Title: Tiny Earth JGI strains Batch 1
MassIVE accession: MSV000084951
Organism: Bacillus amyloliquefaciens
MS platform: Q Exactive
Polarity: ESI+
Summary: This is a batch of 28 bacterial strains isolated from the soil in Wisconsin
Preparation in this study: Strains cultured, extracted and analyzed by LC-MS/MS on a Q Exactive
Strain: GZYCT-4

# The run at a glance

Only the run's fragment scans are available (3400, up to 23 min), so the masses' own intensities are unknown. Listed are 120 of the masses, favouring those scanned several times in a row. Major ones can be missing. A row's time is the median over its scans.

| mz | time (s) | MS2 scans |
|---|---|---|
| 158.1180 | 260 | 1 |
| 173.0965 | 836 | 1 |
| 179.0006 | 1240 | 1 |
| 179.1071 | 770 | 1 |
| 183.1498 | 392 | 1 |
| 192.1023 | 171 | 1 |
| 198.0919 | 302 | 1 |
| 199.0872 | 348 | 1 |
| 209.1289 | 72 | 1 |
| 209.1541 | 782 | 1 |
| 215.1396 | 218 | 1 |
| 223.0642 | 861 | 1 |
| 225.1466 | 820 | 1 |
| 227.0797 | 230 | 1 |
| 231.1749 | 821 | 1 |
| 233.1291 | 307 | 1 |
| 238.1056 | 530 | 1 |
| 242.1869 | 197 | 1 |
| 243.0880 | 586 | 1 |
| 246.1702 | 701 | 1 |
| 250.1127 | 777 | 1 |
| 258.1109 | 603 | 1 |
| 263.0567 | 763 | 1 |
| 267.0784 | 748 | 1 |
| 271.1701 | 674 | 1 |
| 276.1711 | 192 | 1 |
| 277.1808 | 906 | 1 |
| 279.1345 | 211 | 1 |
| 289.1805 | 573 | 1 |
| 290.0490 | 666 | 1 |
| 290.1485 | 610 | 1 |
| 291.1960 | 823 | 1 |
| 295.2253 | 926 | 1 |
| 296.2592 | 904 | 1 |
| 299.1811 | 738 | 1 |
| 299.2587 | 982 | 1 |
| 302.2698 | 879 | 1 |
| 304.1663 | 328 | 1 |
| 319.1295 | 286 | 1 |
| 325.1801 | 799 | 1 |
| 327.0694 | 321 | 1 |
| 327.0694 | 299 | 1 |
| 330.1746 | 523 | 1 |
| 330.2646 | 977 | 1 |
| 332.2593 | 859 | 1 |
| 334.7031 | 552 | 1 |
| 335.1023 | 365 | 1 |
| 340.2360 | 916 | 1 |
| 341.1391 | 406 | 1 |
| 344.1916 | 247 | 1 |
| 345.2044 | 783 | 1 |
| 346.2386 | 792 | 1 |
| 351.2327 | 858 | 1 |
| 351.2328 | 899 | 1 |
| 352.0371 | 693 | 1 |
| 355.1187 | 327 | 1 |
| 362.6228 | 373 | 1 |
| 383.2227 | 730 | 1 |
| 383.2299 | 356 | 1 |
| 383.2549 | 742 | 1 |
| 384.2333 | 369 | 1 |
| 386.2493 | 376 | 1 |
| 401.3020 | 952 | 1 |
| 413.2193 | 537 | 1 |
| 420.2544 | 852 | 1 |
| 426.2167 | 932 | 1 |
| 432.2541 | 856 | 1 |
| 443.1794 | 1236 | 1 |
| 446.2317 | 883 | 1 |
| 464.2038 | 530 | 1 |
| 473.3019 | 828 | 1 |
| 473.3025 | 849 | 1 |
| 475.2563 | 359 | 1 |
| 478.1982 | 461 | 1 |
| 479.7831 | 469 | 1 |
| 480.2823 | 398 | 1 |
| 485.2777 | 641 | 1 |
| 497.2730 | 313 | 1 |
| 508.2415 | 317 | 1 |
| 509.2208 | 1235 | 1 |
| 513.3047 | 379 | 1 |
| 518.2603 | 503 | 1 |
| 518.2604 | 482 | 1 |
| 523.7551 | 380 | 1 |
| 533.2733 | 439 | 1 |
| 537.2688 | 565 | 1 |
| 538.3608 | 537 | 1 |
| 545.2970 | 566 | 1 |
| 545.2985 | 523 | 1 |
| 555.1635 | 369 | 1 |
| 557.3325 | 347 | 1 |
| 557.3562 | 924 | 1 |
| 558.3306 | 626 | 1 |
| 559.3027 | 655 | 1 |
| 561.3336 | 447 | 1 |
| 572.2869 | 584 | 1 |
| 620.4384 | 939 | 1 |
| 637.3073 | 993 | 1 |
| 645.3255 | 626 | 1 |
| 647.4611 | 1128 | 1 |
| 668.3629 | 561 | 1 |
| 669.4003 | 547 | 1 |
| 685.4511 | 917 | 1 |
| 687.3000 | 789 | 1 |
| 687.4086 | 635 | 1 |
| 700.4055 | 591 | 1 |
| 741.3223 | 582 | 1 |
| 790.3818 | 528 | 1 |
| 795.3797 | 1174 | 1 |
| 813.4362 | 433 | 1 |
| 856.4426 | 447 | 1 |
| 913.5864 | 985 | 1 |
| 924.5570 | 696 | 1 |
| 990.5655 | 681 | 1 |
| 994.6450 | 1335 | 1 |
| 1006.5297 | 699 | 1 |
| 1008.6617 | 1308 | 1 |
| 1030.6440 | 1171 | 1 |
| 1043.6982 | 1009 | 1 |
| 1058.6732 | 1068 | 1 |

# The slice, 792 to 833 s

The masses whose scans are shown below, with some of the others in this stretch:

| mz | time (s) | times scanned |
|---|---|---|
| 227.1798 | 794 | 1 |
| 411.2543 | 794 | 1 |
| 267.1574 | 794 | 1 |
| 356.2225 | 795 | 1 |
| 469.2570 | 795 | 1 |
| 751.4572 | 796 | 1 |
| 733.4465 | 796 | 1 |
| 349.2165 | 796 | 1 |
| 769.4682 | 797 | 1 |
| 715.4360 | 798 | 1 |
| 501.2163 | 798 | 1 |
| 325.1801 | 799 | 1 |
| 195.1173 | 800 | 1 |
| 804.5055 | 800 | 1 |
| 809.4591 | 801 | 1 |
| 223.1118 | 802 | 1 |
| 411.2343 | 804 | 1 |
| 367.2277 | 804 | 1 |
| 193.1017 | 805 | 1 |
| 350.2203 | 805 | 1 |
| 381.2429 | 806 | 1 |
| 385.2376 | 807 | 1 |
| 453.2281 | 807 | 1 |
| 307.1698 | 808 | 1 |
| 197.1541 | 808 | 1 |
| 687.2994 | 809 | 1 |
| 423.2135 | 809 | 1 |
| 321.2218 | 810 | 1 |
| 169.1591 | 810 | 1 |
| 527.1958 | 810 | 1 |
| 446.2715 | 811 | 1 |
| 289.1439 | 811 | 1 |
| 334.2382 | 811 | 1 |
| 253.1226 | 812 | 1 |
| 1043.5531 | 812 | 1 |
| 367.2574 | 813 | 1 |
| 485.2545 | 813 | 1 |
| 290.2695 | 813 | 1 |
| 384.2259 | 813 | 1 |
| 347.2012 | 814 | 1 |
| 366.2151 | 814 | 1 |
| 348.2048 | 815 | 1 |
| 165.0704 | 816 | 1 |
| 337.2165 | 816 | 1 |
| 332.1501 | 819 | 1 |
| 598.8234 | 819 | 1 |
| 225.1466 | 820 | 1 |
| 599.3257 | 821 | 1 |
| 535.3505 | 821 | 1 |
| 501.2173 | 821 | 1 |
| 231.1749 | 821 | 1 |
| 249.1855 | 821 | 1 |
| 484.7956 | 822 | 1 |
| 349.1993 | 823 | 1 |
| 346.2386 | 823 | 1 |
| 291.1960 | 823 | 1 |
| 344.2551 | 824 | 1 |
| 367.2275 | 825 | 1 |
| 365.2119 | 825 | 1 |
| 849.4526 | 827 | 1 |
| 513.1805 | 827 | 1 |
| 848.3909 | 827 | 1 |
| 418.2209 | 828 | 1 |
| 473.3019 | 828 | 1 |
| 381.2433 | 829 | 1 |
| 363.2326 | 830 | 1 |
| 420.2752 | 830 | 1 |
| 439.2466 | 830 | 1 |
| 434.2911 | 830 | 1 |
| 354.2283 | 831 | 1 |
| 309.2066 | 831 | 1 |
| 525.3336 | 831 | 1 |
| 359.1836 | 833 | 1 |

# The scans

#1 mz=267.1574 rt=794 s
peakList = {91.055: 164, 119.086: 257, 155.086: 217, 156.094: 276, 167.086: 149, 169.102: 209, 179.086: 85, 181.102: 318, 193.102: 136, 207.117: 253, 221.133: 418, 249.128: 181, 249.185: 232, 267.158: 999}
The ion is C13H24NaO4+. Another ion of the same compound would help confirm this.

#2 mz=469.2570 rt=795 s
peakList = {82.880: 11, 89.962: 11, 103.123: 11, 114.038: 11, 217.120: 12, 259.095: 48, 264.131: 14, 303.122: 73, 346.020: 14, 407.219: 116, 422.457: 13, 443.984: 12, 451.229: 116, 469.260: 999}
Ion formula probably C26H38NaO6+.

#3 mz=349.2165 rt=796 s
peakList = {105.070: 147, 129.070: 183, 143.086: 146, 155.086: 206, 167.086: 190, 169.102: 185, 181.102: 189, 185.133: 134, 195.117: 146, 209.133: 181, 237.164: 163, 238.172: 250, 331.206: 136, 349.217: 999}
The ion is C24H29O2+. (p = 0.99).
Fragment ions: 349.217: precursor; 331.206: C24H27O+; 238.172: C18H22+•; 237.164: C18H21+; 209.133: C16H17+; 195.117: C15H15+; 185.133: C14H17+; 181.102: C14H13+; 169.102: C13H13+; 167.086: C13H11+; 155.086: C12H11+; 143.086: C11H11+; 129.070: C10H9+; 105.070: C8H9+

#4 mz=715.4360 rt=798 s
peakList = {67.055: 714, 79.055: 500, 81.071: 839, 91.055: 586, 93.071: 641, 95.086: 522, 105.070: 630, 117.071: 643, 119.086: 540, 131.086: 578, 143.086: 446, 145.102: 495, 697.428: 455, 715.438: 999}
Small ions: 145.102 C11H13+, 143.086 C11H11+, 131.086 C10H11+, 119.086 C9H11+, 117.071 C9H9+, 105.070 C8H9+, 95.086 C7H11+, 93.071 C7H9+, 91.055 C7H7+, 81.071 C6H9+. No confident formula. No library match.

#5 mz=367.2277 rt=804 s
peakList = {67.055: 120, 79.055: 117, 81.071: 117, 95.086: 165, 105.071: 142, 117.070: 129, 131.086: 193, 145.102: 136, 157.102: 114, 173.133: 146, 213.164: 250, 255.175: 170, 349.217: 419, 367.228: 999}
The ion is C24H31O3+. (p = 1.00).
Fragment ions: 367.228: precursor; 349.217: C24H29O2+; 255.175: C18H23O+; 213.164: C16H21+; 173.133: C13H17+; 157.102: C12H13+; 145.102: C11H13+; 131.086: C10H11+; 117.070: C9H9+; 105.071: C8H9+; 95.086: C7H11+; 81.071: C6H9+; 79.055: C6H7+; 67.055: C5H7+

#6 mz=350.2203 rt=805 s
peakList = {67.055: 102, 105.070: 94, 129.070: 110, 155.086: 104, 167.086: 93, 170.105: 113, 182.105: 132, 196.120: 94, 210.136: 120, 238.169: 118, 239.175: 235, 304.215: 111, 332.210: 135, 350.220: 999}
Mass differences fit H2O to 332.210, CH2O2 to 304.215. Tentative formulas, best first: C17H28N5O3+, score 0.56. The first would be C17H27N5O3 as [M+H]+. Under C17H28N5O3+: assigned ions: 332.210 C17H26N5O2+, 304.215 C16H26N5O+, 210.136 C9H16N5O+, 196.120 C8H14N5O+, 182.105 C7H12N5O+, 170.105 C6H12N5O+, 167.086 C13H11+, 155.086 C12H11+, 129.070 C10H9+, 105.070 C8H9+, 67.055 C5H7+. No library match.

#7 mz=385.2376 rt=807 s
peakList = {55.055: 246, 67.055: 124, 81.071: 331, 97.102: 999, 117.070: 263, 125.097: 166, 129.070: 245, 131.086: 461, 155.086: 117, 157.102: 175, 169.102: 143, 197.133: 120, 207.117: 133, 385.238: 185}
The ion is C24H33O4+. (p = 1.00).
Fragment ions: 385.238: precursor; 207.117: C16H15+; 197.133: C15H17+; 169.102: C13H13+; 157.102: C12H13+; 155.086: C12H11+; 131.086: C10H11+; 129.070: C10H9+; 125.097: C8H13O+; 117.070: C9H9+; 97.102: C7H13+; 81.071: C6H9+; 67.055: C5H7+; 55.055: C4H7+

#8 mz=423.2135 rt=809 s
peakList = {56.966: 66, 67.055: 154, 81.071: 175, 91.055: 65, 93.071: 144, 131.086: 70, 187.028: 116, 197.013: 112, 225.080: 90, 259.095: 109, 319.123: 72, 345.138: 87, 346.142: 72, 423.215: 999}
Small ions: 131.086 C10H11+, 93.071 C7H9+, 91.055 C7H7+. No confident formula. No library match.

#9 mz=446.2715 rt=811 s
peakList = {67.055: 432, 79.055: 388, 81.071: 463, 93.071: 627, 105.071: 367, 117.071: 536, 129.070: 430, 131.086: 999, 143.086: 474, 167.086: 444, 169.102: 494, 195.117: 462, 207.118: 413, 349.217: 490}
Small ions: 169.102 C13H13+, 143.086 C11H11+, 131.086 C10H11+, 129.070 C10H9+, 117.071 C9H9+, 105.071 C8H9+, 93.071 C7H9+, 81.071 C6H9+, 79.055 C6H7+. Tentative formulas, best first: C29H36NO3+, score 0.24. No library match.

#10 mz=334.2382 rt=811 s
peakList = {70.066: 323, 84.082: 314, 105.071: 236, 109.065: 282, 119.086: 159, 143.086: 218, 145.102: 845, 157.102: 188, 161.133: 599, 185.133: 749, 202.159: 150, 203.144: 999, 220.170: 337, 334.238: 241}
The ion is C20H32NO3+. (p = 1.00).
Fragment ions: 334.238: precursor; 220.170: C14H22NO+; 203.144: C14H19O+; 202.159: C14H20N+; 185.133: C14H17+; 161.133: C12H17+; 157.102: C12H13+; 145.102: C11H13+; 143.086: C11H11+; 119.086: C9H11+; 109.065: C7H9O+; 105.071: C8H9+; 84.082: C5H10N+; 70.066: C4H8N+

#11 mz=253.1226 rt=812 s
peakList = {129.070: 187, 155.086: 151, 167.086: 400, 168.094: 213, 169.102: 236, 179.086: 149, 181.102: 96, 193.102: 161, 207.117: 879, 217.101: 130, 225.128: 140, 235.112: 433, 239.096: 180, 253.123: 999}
The ion is C17H17O2+. (p = 0.99).
Fragment ions: 253.123: precursor; 235.112: C17H15O+; 225.128: C16H17O+; 217.101: C17H13+; 207.117: C16H15+; 193.102: C15H13+; 181.102: C14H13+; 179.086: C14H11+; 169.102: C13H13+; 168.094: C13H12+•; 167.086: C13H11+; 155.086: C12H11+; 129.070: C10H9+

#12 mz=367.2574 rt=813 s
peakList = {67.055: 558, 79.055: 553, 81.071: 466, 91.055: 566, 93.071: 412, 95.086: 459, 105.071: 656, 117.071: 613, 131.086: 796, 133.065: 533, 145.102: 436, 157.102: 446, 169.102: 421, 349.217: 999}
Small ions: 157.102 C12H13+, 145.102 C11H13+, 131.086 C10H11+, 117.071 C9H9+, 105.071 C8H9+, 95.086 C7H11+, 93.071 C7H9+, 91.055 C7H7+. No confident formula. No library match.

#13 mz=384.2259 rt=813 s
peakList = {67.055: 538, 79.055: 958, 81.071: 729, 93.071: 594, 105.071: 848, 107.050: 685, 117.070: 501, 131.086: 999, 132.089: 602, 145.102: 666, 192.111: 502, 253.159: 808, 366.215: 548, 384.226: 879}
Mass differences fit H2O to 366.215. Small ions: 145.102 C11H13+, 131.086 C10H11+, 117.070 C9H9+, 107.050 C7H7O+, 105.071 C8H9+, 93.071 C7H9+, 81.071 C6H9+, 79.055 C6H7+. No confident formula. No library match.

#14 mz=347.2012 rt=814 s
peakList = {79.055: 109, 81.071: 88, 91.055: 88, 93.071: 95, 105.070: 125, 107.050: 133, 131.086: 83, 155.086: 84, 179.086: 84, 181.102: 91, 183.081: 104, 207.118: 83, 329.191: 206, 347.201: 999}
Ion formula probably C24H27O2+. (p = 0.78).
Fragment ions: 347.201: precursor; 329.191: C24H25O+; 207.118: C16H15+; 183.081: C13H11O+; 181.102: C14H13+; 179.086: C14H11+; 155.086: C12H11+; 131.086: C10H11+; 107.050: C7H7O+; 105.070: C8H9+; 93.071: C7H9+; 91.055: C7H7+; 81.071: C6H9+; 79.055: C6H7+

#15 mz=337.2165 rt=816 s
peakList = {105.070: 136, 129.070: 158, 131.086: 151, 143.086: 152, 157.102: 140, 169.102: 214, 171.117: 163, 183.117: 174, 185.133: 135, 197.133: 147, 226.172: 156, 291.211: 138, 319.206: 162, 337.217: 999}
Ion formula probably C23H29O2+. (p = 0.78).
Fragment ions: 337.217: precursor; 319.206: C23H27O+; 291.211: C22H27+; 226.172: C17H22+•; 197.133: C15H17+; 185.133: C14H17+; 183.117: C14H15+; 171.117: C13H15+; 169.102: C13H13+; 157.102: C12H13+; 143.086: C11H11+; 131.086: C10H11+; 129.070: C10H9+; 105.070: C8H9+

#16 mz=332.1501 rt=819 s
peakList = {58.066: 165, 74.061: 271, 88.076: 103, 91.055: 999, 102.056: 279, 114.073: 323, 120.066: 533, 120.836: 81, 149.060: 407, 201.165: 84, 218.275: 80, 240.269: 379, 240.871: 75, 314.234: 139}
The ion is C18H22NO5+. (p = 0.93).
Fragment ions: 201.165: C15H21+; 149.060: C9H9O2+; 91.055: C7H7+

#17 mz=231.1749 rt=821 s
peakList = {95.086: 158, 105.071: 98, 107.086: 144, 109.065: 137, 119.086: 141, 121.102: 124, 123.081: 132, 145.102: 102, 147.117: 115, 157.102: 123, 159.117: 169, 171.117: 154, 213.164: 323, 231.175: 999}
The ion is C16H23O+. (p = 1.00).
Fragment ions: 231.175: precursor; 213.164: C16H21+; 171.117: C13H15+; 159.117: C12H15+; 157.102: C12H13+; 147.117: C11H15+; 145.102: C11H13+; 123.081: C8H11O+; 121.102: C9H13+; 119.086: C9H11+; 109.065: C7H9O+; 107.086: C8H11+; 105.071: C8H9+; 95.086: C7H11+

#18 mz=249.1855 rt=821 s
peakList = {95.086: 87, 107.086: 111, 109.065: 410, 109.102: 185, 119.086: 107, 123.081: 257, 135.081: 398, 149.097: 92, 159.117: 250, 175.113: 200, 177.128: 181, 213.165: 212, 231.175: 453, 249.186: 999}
Likely formula C16H24O2 ([M+H]+, ion C16H25O2+). (p = 0.84).
Fragment ions: 249.186: precursor; 231.175: C16H23O+; 213.165: C16H21+; 177.128: C12H17O+; 175.113: C12H15O+; 159.117: C12H15+; 149.097: C10H13O+; 135.081: C9H11O+; 123.081: C8H11O+; 119.086: C9H11+; 109.102: C8H13+; 109.065: C7H9O+; 107.086: C8H11+; 95.086: C7H11+

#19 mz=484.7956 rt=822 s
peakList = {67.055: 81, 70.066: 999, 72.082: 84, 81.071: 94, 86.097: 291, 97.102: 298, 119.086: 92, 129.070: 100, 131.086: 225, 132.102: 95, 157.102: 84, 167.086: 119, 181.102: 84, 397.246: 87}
Small ions: 157.102 C12H13+, 132.102 C6H14NO2+, 131.086 C10H11+, 129.070 C10H9+, 119.086 C9H11+, 97.102 C7H13+, 81.071 C6H9+. No confident formula. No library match.

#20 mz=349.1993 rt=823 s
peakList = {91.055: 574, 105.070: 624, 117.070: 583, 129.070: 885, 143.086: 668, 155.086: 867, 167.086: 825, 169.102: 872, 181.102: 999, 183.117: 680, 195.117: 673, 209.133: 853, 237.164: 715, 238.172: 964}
Ion formula probably C18H30NaO5+. Another ion of the same compound would help confirm this. (p = 0.63).
Fragment ions: 209.133: C16H17+; 195.117: C15H15+; 183.117: C14H15+; 181.102: C14H13+; 169.102: C13H13+; 167.086: C13H11+; 155.086: C12H11+; 143.086: C11H11+; 129.070: C10H9+; 117.070: C9H9+; 105.070: C8H9+; 91.055: C7H7+

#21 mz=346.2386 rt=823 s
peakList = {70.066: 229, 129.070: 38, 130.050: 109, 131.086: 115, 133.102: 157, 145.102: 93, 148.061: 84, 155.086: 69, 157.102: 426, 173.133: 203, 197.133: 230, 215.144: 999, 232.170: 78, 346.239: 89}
The ion is C21H32NO3+. (p = 1.00).
Fragment ions: 346.239: precursor; 232.170: C15H22NO+; 215.144: C15H19O+; 197.133: C15H17+; 173.133: C13H17+; 157.102: C12H13+; 155.086: C12H11+; 145.102: C11H13+; 133.102: C10H13+; 131.086: C10H11+; 130.050: C5H8NO3+; 70.066: C4H8N+

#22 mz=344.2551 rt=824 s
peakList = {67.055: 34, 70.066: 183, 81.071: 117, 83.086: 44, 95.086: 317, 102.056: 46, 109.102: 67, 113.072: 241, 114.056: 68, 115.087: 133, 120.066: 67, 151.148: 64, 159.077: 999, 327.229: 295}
Likely formula C17H33N3O4 ([M+H]+, ion C17H34N3O4+). (p = 0.96).
Ranked candidates for C17H33N3O4 [M+H]+: 5-(carbamoylamino)-2-(undecanoylamino)pentanoic acid, CCCCCCCCCCC(=O)NC(CCCNC(N)=O)C(=O)O (in silico) (8%); other (92%)
Fragment ions: 327.229: C17H31N2O4+; 159.077: C6H11N2O3+; 151.148: C11H19+; 120.066: C4H10NO3+; 115.087: C5H11N2O+; 114.056: C5H8NO2+; 113.072: C5H9N2O+; 109.102: C8H13+; 102.056: C4H8NO2+; 95.086: C7H11+; 83.086: C6H11+; 81.071: C6H9+; 70.066: C4H8N+

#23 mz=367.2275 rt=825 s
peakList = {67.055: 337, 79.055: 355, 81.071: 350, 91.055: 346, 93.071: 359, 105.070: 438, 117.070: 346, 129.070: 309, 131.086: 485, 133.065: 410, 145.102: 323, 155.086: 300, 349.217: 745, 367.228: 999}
The ion is C24H31O3+. (p = 1.00).
Fragment ions: 367.228: precursor; 349.217: C24H29O2+; 155.086: C12H11+; 145.102: C11H13+; 133.065: C9H9O+; 131.086: C10H11+; 129.070: C10H9+; 117.070: C9H9+; 105.070: C8H9+; 93.071: C7H9+; 91.055: C7H7+; 81.071: C6H9+; 79.055: C6H7+; 67.055: C5H7+

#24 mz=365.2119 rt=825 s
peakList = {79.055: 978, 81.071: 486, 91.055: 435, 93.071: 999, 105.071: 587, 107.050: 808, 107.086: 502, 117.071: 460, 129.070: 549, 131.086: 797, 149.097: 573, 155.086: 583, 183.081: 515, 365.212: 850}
The ion is C24H29O3+. (p = 1.00).
Fragment ions: 365.212: precursor; 183.081: C13H11O+; 155.086: C12H11+; 149.097: C10H13O+; 131.086: C10H11+; 129.070: C10H9+; 117.071: C9H9+; 107.086: C8H11+; 107.050: C7H7O+; 105.071: C8H9+; 93.071: C7H9+; 91.055: C7H7+; 81.071: C6H9+; 79.055: C6H7+

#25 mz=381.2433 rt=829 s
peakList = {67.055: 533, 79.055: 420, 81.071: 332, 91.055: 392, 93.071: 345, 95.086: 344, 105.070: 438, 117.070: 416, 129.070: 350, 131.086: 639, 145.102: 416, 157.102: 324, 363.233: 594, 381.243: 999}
The ion is C25H33O3+. (p = 0.99).
Fragment ions: 381.243: precursor; 363.233: C25H31O2+; 157.102: C12H13+; 145.102: C11H13+; 131.086: C10H11+; 129.070: C10H9+; 117.070: C9H9+; 105.070: C8H9+; 95.086: C7H11+; 93.071: C7H9+; 91.055: C7H7+; 81.071: C6H9+; 79.055: C6H7+; 67.055: C5H7+

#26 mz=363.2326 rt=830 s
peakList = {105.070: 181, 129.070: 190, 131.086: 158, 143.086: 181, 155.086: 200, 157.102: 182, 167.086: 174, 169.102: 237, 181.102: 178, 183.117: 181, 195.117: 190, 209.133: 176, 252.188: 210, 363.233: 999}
The ion is C25H31O2+. (p = 0.98).
Fragment ions: 363.233: precursor; 252.188: C19H24+•; 209.133: C16H17+; 195.117: C15H15+; 183.117: C14H15+; 181.102: C14H13+; 169.102: C13H13+; 167.086: C13H11+; 157.102: C12H13+; 155.086: C12H11+; 143.086: C11H11+; 131.086: C10H11+; 129.070: C10H9+; 105.070: C8H9+

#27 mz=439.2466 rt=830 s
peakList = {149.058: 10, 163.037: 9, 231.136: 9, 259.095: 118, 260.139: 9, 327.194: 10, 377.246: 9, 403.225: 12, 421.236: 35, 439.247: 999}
Likely formula C25H36O5 ([M+Na]+, ion C25H36NaO5+). (p = 0.97).
Ranked candidates for C25H36O5 [M+Na]+: Macrolactin M, CCC1CCCC=CC=CC(O)CC(O)CC=CC=CC(O)CC=CC=CC(=O)O1 (50%); other (50%)
Fragment ions: 439.247: precursor; 421.236: C25H34NaO4+; 377.246: C24H34NaO2+; 327.194: C19H28NaO3+; 259.095: C13H16NaO4+; 231.136: C13H20NaO2+; 163.037: C7H8NaO3+; 149.058: C7H10NaO2+

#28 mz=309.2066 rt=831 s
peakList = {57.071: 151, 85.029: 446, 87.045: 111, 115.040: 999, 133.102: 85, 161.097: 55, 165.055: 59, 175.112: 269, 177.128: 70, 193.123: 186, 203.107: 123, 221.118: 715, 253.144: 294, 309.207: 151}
Likely formula C18H28O4 ([M+H]+, ion C18H29O4+). (p = 0.83).
Fragment ions: 309.207: precursor; 253.144: C14H21O4+; 221.118: C13H17O3+; 193.123: C12H17O2+; 177.128: C12H17O+; 175.112: C12H15O+; 165.055: C9H9O3+; 161.097: C11H13O+; 133.102: C10H13+; 115.040: C5H7O3+; 87.045: C4H7O2+; 85.029: C4H5O2+; 57.071: C4H9+

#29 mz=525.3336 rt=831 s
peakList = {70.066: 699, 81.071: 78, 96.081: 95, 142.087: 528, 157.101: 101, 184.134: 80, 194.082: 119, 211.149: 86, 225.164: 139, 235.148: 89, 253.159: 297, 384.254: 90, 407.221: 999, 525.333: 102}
Small ions: 157.101 C12H13+, 142.087 C7H12NO2+, 96.081 C6H10N+, 81.071 C6H9+. No confident formula. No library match.

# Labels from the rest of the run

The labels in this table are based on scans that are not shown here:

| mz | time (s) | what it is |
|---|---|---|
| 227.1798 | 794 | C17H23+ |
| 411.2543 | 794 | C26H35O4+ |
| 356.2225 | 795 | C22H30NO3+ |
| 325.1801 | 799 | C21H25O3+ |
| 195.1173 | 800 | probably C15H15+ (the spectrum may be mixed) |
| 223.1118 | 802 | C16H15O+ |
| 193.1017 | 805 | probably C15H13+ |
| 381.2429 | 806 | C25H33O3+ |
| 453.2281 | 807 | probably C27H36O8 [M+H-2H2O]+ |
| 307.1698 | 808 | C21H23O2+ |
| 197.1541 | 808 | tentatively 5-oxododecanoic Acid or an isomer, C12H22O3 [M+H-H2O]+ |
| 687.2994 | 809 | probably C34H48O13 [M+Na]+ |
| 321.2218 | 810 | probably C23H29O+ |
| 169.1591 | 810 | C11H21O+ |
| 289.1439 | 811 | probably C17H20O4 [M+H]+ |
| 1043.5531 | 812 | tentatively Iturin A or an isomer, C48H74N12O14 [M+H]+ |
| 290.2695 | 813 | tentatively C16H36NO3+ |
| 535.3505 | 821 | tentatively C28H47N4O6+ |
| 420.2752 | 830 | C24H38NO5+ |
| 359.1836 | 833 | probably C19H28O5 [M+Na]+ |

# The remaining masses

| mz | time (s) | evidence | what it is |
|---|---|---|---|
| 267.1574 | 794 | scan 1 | probably C13H24NaO4+ |
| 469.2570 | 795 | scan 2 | tentatively C26H38NaO6+ |
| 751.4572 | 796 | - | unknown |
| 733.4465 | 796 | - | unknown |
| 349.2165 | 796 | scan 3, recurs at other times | C24H29O2+ (perhaps background, or a peak's tail) |
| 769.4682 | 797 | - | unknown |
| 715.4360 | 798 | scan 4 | unknown |
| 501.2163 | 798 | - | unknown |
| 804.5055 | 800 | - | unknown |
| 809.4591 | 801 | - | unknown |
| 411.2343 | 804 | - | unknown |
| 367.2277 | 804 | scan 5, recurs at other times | C24H31O3+ (perhaps background, or a peak's tail) |
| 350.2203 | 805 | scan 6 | unknown |
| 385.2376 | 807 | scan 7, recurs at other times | C24H33O4+ (perhaps background, or a peak's tail) |
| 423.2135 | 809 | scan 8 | unknown |
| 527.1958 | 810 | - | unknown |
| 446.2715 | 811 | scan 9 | unknown |
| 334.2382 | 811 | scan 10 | C20H32NO3+ |
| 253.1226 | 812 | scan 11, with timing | probably [M+H-2H2O]+ of the molecule that gives 289.1439 (C17H20O4) |
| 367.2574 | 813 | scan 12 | unknown |
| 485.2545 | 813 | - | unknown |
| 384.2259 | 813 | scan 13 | unknown |
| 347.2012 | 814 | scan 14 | tentatively C24H27O2+ |
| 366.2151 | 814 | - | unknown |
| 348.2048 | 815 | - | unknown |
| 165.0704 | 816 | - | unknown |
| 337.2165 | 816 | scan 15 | tentatively C23H29O2+ |
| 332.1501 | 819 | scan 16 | C18H22NO5+ |
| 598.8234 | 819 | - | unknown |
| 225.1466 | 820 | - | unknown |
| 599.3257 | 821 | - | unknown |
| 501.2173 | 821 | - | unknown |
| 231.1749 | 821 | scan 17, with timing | probably [M+H-H2O]+ of the molecule that gives 249.1855 (C16H24O2) |
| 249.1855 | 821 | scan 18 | probably C16H24O2 [M+H]+ |
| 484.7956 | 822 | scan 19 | unknown |
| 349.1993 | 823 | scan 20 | tentatively C18H30NaO5+ |
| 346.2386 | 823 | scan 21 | C21H32NO3+ |
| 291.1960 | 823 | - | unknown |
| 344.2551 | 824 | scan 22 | probably C17H33N3O4 [M+H]+ |
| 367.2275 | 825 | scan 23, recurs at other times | C24H31O3+ (perhaps background, or a peak's tail) |
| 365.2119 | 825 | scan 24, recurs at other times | C24H29O3+ (perhaps background, or a peak's tail) |
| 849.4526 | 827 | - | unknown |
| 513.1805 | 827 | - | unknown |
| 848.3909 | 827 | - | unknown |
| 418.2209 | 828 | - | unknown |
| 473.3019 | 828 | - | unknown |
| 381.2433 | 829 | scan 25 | C25H33O3+ |
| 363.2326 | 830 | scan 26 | C25H31O2+ |
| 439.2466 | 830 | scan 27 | probably C25H36O5 [M+Na]+ |
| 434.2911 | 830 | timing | probably [M+NH4]+ of the molecule that gives 439.2466 (C25H36O5) |
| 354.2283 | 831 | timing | probably [M+NH4]+ of the molecule that gives 359.1836 (C19H28O5) |
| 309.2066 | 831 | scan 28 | probably C18H28O4 [M+H]+ |
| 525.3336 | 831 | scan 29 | unknown |

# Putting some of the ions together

- At 811 s, 2 masses probably come from one molecule, C17H20O4: 289.1439 [M+H]+ and 253.1226 [M+H-2H2O]+.
- At 821 s, 2 masses probably come from one molecule, C16H24O2: 249.1855 [M+H]+ and 231.1749 [M+H-H2O]+.
- At 830 s, 2 masses probably come from one molecule, C25H36O5: 439.2466 [M+Na]+ and 434.2911 [M+NH4]+.
- At 833 s, 2 masses probably come from one molecule, C19H28O5: 359.1836 [M+Na]+ and 354.2283 [M+NH4]+.